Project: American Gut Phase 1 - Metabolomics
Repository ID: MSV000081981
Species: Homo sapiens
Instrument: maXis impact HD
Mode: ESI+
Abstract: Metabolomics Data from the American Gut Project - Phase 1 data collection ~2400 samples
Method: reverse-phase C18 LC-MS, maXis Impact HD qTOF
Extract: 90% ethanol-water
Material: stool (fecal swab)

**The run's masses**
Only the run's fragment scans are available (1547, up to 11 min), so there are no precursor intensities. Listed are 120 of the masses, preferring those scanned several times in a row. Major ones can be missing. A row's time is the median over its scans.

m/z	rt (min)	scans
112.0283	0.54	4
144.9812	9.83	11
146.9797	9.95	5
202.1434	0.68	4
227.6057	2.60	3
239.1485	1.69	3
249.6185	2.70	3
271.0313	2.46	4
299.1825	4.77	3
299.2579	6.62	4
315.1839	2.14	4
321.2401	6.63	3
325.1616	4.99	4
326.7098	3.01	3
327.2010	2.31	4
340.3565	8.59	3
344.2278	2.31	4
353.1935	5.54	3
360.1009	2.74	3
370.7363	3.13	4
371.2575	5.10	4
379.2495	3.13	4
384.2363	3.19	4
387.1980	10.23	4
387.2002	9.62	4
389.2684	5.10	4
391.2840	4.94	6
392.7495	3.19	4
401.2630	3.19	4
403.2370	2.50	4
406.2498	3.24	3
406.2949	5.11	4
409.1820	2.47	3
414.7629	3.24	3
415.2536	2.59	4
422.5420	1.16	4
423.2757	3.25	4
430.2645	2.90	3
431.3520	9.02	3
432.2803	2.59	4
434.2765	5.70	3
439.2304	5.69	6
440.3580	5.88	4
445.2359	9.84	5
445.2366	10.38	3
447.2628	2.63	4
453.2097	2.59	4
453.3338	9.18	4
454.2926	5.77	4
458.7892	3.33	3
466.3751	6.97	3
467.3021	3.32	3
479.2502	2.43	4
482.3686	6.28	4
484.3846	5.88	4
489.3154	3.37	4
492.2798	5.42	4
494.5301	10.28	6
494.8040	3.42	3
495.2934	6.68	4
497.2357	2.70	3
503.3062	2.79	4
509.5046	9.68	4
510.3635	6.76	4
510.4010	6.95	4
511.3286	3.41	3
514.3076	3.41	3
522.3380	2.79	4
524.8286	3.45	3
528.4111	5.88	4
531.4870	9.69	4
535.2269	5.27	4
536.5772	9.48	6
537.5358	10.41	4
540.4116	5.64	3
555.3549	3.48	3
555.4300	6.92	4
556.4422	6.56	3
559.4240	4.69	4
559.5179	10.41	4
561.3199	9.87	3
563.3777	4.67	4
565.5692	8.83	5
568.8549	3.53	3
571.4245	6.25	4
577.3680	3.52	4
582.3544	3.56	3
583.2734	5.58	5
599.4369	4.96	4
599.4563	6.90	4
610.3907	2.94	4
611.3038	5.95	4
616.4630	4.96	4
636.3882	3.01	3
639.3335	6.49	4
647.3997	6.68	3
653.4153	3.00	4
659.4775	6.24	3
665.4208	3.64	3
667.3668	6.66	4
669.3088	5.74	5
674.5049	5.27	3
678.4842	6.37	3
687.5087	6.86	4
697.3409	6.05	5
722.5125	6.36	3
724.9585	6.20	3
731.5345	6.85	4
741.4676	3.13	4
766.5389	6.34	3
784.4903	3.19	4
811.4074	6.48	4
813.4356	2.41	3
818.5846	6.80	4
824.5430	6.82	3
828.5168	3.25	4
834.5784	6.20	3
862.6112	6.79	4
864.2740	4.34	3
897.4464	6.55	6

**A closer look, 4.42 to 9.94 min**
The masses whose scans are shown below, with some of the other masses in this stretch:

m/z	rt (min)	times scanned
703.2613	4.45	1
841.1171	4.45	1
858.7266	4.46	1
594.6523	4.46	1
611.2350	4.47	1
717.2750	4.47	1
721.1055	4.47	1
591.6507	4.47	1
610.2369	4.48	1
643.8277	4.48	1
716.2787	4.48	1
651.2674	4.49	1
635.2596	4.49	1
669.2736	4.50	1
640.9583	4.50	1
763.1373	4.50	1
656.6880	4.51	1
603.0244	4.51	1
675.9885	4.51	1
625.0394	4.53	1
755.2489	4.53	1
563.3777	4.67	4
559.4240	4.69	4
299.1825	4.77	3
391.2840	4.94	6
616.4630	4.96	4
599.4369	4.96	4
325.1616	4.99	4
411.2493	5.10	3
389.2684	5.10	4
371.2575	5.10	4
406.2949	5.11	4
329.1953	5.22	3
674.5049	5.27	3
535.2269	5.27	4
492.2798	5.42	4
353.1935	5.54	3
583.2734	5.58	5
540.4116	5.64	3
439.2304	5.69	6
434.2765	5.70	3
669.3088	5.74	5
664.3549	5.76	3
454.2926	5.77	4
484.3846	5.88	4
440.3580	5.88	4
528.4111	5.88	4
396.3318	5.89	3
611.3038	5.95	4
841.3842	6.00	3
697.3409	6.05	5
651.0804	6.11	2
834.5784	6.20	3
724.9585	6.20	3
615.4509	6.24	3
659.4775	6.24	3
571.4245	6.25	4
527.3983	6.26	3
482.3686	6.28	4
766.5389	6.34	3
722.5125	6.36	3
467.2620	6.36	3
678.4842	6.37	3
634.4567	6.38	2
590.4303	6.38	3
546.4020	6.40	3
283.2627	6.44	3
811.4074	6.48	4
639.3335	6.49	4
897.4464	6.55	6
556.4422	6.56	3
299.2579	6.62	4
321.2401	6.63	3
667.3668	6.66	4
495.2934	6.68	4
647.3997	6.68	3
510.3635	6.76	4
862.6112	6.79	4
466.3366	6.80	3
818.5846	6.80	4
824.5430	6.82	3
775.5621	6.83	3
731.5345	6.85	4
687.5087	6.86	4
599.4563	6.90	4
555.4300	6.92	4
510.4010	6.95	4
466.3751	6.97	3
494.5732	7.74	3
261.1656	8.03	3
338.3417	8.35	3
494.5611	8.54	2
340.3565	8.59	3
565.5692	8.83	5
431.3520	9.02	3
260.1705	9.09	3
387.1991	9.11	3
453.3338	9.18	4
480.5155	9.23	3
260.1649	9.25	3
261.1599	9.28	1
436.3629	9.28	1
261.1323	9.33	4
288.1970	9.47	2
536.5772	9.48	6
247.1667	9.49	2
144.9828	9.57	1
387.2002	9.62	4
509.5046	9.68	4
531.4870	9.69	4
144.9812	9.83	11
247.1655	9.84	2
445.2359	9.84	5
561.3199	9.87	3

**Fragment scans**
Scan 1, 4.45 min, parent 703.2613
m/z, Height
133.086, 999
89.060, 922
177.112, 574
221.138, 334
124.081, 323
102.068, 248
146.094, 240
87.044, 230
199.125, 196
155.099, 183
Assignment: Low-mass fragments fit 89.060 C4H9O2+, 87.044 C4H7O2+. Possible markers: 89.060 (polyethylene glycol unit).

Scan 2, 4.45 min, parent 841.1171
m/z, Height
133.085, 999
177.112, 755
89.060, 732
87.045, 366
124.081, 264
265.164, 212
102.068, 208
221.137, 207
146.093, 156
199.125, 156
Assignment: Low-mass fragments fit 89.060 C4H9O2+, 87.045 C4H7O2+. Possible markers: 89.060 (polyethylene glycol unit).

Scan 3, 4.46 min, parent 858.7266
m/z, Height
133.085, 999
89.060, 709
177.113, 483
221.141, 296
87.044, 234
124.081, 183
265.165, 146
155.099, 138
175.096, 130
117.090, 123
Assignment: Low-mass fragments fit 89.060 C4H9O2+, 87.044 C4H7O2+. Possible markers: 89.060 (polyethylene glycol unit).

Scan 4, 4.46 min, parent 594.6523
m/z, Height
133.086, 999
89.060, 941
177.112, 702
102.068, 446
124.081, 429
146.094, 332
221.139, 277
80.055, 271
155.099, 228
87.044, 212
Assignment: Low-mass fragments fit 89.060 C4H9O2+, 87.044 C4H7O2+. Possible markers: 89.060 (polyethylene glycol unit).

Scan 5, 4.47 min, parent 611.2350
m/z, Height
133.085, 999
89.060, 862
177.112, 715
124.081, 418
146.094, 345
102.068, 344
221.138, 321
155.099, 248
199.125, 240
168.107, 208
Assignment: Low-mass fragments fit 89.060 C4H9O2+. Possible markers: 89.060 (polyethylene glycol unit).

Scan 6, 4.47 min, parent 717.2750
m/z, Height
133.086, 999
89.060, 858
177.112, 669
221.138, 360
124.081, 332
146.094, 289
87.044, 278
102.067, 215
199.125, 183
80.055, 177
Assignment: Low-mass fragments fit 89.060 C4H9O2+, 87.044 C4H7O2+. Possible markers: 89.060 (polyethylene glycol unit).

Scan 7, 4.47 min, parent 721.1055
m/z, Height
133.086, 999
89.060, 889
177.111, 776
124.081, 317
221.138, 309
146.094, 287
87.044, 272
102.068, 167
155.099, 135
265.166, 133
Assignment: Low-mass fragments fit 89.060 C4H9O2+, 87.044 C4H7O2+. Possible markers: 89.060 (polyethylene glycol unit).

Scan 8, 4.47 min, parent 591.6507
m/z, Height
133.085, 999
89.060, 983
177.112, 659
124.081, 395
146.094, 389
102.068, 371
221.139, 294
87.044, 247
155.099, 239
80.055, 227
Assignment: Low-mass fragments fit 89.060 C4H9O2+, 87.044 C4H7O2+. Possible markers: 89.060 (polyethylene glycol unit).

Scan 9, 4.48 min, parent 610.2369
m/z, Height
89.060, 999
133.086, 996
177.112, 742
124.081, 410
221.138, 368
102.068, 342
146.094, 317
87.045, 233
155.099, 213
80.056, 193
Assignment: Low-mass fragments fit 89.060 C4H9O2+, 87.045 C4H7O2+. Possible markers: 89.060 (polyethylene glycol unit).

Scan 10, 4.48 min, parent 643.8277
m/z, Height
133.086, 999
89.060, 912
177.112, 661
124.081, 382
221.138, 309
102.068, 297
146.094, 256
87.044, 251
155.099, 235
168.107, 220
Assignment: Low-mass fragments fit 89.060 C4H9O2+, 87.044 C4H7O2+. Possible markers: 89.060 (polyethylene glycol unit).

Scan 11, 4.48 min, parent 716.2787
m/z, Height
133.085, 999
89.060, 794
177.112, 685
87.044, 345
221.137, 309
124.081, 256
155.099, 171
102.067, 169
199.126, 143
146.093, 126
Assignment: Low-mass fragments fit 89.060 C4H9O2+, 87.044 C4H7O2+. Possible markers: 89.060 (polyethylene glycol unit).

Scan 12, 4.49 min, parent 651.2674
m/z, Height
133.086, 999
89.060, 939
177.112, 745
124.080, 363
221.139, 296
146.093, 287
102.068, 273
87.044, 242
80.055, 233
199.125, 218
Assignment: Low-mass fragments fit 89.060 C4H9O2+, 87.044 C4H7O2+. Possible markers: 89.060 (polyethylene glycol unit).

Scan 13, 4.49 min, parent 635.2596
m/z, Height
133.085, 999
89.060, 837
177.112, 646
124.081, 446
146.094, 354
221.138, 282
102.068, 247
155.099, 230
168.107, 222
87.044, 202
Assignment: Low-mass fragments fit 89.060 C4H9O2+, 87.044 C4H7O2+. Possible markers: 89.060 (polyethylene glycol unit).

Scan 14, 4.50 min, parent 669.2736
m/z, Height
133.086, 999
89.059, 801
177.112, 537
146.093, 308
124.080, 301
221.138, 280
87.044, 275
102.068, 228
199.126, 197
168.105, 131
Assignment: Low-mass fragments fit 89.059 C4H9O2+, 87.044 C4H7O2+. Possible markers: 89.059 (polyethylene glycol unit).

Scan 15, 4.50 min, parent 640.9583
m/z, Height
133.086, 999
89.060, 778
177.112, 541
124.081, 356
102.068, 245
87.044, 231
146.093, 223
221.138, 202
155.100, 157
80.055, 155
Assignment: Low-mass fragments fit 89.060 C4H9O2+, 87.044 C4H7O2+. Possible markers: 89.060 (polyethylene glycol unit).

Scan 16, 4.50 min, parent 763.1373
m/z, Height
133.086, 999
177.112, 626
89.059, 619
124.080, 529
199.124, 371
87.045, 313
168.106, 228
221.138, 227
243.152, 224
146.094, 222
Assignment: Low-mass fragments fit 89.059 C4H9O2+. Possible markers: 89.059 (polyethylene glycol unit).

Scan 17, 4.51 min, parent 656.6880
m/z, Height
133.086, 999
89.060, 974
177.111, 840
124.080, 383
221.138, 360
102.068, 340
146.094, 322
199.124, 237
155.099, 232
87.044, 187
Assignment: Low-mass fragments fit 89.060 C4H9O2+, 87.044 C4H7O2+. Possible markers: 89.060 (polyethylene glycol unit).

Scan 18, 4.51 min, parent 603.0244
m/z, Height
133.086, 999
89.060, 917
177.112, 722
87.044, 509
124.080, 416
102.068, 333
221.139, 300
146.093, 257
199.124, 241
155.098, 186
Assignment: Low-mass fragments fit 89.060 C4H9O2+, 87.044 C4H7O2+. Possible markers: 89.060 (polyethylene glycol unit).

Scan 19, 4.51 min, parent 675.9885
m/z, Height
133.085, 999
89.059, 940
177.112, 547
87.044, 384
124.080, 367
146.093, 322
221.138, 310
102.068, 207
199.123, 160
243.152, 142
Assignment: Low-mass fragments fit 89.059 C4H9O2+, 87.044 C4H7O2+. Possible markers: 89.059 (polyethylene glycol unit).

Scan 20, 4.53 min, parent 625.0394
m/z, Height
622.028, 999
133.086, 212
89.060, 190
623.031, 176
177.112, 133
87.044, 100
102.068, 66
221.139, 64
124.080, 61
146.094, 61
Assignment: Low-mass fragments fit 89.060 C4H9O2+, 87.044 C4H7O2+. Possible markers: 89.060 (polyethylene glycol unit).

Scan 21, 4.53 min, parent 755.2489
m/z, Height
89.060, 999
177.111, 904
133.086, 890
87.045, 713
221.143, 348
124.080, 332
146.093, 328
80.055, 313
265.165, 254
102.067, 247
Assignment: Low-mass fragments fit 89.060 C4H9O2+, 87.045 C4H7O2+. Possible markers: 89.060 (polyethylene glycol unit).

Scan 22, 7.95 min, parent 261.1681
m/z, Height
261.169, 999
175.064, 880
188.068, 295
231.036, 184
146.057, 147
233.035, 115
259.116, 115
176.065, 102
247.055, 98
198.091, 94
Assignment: Tentative composition C16H22NO2+. The selected precursor is its M+1 isotope peak.

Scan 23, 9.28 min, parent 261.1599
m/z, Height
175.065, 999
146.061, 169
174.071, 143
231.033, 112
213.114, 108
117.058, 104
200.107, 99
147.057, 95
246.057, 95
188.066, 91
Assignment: Tentative composition C15H21N2O2+.

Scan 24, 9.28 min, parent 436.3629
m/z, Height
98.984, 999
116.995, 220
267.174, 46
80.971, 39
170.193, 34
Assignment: Tentative composition C24H52O4P+. Class: Organic phosphoric acids and derivatives. The selected precursor is its M+1 isotope peak.

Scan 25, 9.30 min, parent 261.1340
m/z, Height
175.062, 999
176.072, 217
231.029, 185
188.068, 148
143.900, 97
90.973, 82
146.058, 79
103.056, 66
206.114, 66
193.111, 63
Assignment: Tentative formulas, best first: C13H17N4O2+, score 0.09.

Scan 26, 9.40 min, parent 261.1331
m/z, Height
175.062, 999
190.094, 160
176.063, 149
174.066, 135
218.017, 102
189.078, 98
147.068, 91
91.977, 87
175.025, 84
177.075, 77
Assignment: [M+H]+ of C13H16N4O2; best candidate, uncertain: Diaveridine, COc1ccc(Cc2cnc(N)nc2N)cc1OC. A better scan would help confirm this.
Candidates for C13H16N4O2 [M+H]+, with the chance of each:
Diaveridine, COc1ccc(Cc2cnc(N)nc2N)cc1OC, p=56%
something else, p=44%

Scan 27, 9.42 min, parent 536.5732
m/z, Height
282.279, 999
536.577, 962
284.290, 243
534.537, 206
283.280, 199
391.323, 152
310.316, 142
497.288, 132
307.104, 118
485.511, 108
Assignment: Tentative composition C36H74NO+. A better scan would help confirm this.

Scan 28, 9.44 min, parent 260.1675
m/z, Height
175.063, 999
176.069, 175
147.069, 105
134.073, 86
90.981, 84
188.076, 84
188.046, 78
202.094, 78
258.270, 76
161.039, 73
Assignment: Reads as calcium adduct ion (CaC15H26N+). A better scan would help confirm this.

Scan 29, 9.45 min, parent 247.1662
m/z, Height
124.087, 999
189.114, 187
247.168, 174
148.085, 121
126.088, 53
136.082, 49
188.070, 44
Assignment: Tentative composition C12H19N6+.

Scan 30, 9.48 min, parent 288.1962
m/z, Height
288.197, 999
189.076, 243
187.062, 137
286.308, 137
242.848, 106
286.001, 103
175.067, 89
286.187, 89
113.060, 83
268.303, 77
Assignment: Tentative composition C18H26NO2+. This spectrum alone may not be enough to confirm it.

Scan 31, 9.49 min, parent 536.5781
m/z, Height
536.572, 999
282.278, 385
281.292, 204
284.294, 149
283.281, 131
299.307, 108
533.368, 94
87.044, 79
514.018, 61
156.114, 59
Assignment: Tentative composition C36H74NO+. A better scan would help confirm this.

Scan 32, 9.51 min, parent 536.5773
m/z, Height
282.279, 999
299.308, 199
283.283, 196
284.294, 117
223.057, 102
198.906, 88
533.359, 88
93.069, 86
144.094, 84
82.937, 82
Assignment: Tentative composition C36H74NO+.
Candidates for C36H73NO [M+H]+, with the chance of each:
N-octadecyloctadecan-1-imine oxide, CCCCCCCCCCCCCCCCCC=[N+]([O-])CCCCCCCCCCCCCCCCCC, p=15%
N-octadecyloctadecanamide, CCCCCCCCCCCCCCCCCCNC(=O)CCCCCCCCCCCCCCCCC, p=6%
16-methyl-N-(16-methylheptadecyl)heptadecanamide, CC(C)CCCCCCCCCCCCCCCNC(=O)CCCCCCCCCCCCCCC(C)C, p=3%
something else, p=76%

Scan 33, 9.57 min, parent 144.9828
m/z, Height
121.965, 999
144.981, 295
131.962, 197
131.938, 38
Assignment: Tentative composition C5H2N2NaS+. A better scan would help confirm this. Some main peaks are unassigned, so the spectrum may be mixed.

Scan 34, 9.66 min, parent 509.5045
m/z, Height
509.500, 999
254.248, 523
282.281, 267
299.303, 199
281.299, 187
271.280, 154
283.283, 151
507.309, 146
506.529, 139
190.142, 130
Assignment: Tentative composition C32H65N2O2+. A better scan would help confirm this.

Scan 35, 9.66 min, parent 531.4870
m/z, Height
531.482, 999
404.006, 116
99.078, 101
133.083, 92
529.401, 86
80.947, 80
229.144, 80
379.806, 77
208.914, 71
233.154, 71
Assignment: Tentative composition C32H64N2NaO2+. This ion alone may not settle the call.

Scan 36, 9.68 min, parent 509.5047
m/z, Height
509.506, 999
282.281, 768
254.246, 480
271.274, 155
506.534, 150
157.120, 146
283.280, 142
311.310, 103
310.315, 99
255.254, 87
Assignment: Tentative composition C32H65N2O2+. A better scan would help confirm this.

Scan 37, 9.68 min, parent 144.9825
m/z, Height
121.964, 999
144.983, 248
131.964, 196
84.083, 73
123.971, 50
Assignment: Tentative composition C5H2N2NaS+. Some main peaks are unassigned, so the spectrum may be mixed.

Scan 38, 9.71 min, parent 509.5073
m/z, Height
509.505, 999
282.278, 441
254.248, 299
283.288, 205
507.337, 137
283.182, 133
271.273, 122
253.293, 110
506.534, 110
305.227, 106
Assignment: Tentative composition C32H65N2O2+. A better scan would help confirm this.

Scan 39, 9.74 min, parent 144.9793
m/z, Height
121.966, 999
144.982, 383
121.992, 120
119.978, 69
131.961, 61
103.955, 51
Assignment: Reads as inorganic or metal-containing ion.

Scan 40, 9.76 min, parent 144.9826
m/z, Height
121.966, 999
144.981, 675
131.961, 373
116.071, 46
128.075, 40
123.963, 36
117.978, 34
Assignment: Reads as inorganic or metal-containing ion.

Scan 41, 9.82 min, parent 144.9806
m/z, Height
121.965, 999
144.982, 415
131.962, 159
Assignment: Tentative composition C2H7ClO3P+. A better scan would help confirm this. Some main peaks are unassigned, so the spectrum may be mixed.

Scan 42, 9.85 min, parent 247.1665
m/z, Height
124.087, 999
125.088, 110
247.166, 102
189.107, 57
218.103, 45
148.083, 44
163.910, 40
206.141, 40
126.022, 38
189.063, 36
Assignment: Ion formula C12H19N6+; adduct and structure open. A better scan would help confirm this.

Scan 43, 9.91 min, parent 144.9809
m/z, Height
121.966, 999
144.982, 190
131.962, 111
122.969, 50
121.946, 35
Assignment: Reads as inorganic or metal-containing ion.

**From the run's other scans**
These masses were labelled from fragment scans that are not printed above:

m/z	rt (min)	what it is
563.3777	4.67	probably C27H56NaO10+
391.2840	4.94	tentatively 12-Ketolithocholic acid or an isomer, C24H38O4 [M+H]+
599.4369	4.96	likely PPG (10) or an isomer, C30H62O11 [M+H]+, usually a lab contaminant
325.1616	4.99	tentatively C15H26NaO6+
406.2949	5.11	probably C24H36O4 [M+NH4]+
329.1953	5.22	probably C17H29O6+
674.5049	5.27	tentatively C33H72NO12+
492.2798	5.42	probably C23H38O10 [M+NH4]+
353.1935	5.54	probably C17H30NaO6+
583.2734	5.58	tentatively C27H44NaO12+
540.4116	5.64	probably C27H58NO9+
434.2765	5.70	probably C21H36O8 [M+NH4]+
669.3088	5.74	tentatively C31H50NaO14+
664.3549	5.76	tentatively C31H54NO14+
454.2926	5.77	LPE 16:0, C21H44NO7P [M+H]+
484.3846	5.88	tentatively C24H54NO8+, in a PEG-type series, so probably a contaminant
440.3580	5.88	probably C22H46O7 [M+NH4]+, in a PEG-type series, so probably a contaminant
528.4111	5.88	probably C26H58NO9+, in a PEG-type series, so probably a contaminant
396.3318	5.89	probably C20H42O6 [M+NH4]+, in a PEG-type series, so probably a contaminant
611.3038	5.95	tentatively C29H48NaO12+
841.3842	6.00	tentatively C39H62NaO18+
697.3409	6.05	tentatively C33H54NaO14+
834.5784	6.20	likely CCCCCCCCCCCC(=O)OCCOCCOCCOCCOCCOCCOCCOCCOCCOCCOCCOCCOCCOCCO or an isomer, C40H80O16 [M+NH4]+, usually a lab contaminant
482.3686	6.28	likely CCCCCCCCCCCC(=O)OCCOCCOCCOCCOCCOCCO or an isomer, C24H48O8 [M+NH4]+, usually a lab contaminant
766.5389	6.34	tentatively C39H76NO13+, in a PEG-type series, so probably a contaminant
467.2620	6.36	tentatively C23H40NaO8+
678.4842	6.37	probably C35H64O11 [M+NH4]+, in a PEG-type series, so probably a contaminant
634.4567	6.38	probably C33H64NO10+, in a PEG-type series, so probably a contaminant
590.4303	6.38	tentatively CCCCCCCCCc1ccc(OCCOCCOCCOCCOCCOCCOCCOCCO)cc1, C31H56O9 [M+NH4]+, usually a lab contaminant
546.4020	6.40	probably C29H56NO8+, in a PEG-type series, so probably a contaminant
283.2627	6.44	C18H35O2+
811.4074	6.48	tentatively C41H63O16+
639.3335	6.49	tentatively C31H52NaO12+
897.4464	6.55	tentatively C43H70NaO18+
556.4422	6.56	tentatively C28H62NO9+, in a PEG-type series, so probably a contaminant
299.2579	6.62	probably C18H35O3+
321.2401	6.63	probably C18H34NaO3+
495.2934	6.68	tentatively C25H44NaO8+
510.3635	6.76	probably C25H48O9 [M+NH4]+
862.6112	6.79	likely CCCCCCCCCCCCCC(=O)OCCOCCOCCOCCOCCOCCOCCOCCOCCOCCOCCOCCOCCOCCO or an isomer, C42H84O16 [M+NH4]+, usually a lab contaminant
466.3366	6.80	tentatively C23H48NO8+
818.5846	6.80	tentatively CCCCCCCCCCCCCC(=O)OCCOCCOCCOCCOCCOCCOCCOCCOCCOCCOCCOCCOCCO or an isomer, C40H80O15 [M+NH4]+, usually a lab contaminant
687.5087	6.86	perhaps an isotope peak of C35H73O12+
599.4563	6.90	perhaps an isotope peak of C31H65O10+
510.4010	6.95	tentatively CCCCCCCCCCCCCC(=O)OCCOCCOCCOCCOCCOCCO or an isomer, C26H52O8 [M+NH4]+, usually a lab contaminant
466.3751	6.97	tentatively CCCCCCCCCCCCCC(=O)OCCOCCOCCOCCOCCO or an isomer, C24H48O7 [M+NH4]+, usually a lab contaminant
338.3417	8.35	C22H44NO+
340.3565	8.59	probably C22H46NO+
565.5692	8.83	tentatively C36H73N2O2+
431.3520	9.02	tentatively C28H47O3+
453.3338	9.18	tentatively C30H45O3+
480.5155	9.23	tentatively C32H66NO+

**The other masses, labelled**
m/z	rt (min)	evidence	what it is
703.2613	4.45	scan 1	unlabelled
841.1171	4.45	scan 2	unlabelled
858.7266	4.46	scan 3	unlabelled
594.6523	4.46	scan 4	unlabelled
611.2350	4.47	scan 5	unlabelled
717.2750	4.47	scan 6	unlabelled
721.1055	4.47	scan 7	unlabelled
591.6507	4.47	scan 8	unlabelled
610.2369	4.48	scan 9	unlabelled
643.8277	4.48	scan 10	unlabelled
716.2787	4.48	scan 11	unlabelled
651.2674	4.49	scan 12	unlabelled
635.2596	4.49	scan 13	unlabelled
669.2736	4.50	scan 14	unlabelled
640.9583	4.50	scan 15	unlabelled
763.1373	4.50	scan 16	unlabelled
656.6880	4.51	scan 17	unlabelled
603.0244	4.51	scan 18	unlabelled
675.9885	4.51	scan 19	unlabelled
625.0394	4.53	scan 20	unlabelled
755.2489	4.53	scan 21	unlabelled
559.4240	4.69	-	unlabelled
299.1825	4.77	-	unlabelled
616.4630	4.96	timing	probably [M+NH4]+ of the molecule that gives 599.4369 (likely PPG (10) or an isomer), usually a lab contaminant
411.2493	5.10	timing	probably [M+Na]+ of the molecule that gives 406.2949 (C24H36O4)
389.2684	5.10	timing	probably [M+H]+ of the molecule that gives 406.2949 (C24H36O4)
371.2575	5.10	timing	probably [M+H-H2O]+ of the molecule that gives 406.2949 (C24H36O4)
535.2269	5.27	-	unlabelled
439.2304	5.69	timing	probably [M+Na]+ of the molecule that gives 434.2765 (C21H36O8)
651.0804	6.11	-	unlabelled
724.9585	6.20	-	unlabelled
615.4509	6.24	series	probably an ethoxylated polymer, one of a series 44.026 Da apart in neutral mass
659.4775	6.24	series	probably an ethoxylated polymer, one of a series 44.026 Da apart in neutral mass
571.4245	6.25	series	probably an ethoxylated polymer, one of a series 44.026 Da apart in neutral mass
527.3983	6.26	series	probably an ethoxylated polymer, one of a series 44.026 Da apart in neutral mass
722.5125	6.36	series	probably an ethoxylated polymer, one of a series 44.026 Da apart in neutral mass
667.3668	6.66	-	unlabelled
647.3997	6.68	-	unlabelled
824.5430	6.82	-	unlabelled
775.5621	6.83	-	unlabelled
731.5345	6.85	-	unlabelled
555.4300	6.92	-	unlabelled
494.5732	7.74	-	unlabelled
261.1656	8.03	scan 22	perhaps an isotope peak of C16H22NO2+
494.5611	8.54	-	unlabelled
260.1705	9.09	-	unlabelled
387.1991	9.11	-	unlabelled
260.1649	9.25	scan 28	probably a calcium adduct ion
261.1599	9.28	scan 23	tentatively C15H21N2O2+
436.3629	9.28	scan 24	perhaps an isotope peak of C24H52O4P+
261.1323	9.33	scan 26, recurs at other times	tentatively Diaveridine, C13H16N4O2 [M+H]+ (perhaps background, or a peak's tail)
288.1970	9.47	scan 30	tentatively C18H26NO2+
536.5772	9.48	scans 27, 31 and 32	tentatively C36H74NO+
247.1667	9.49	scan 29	tentatively C12H19N6+
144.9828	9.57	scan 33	tentatively C5H2N2NaS+ (the spectrum may be mixed)
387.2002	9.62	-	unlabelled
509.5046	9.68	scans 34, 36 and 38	tentatively C32H65N2O2+
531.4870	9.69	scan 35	tentatively C32H64N2NaO2+
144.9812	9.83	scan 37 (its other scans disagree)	tentatively C5H2N2NaS+ (the spectrum may be mixed)
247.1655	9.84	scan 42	probably C12H19N6+
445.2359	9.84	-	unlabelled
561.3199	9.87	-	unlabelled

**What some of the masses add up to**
- At 4.96 min, 2 masses probably come from one molecule, likely PPG (10) or an isomer (C30H62O11), usually a lab contaminant: 599.4369 [M+H]+ and 616.4630 [M+NH4]+.
- At 5.11 min, 4 masses probably come from one molecule, C24H36O4: 406.2949 [M+NH4]+, 389.2684 [M+H]+, 411.2493 [M+Na]+ and 371.2575 [M+H-H2O]+.
- At 5.70 min, 2 masses probably come from one molecule, C21H36O8: 434.2765 [M+NH4]+ and 439.2304 [M+Na]+.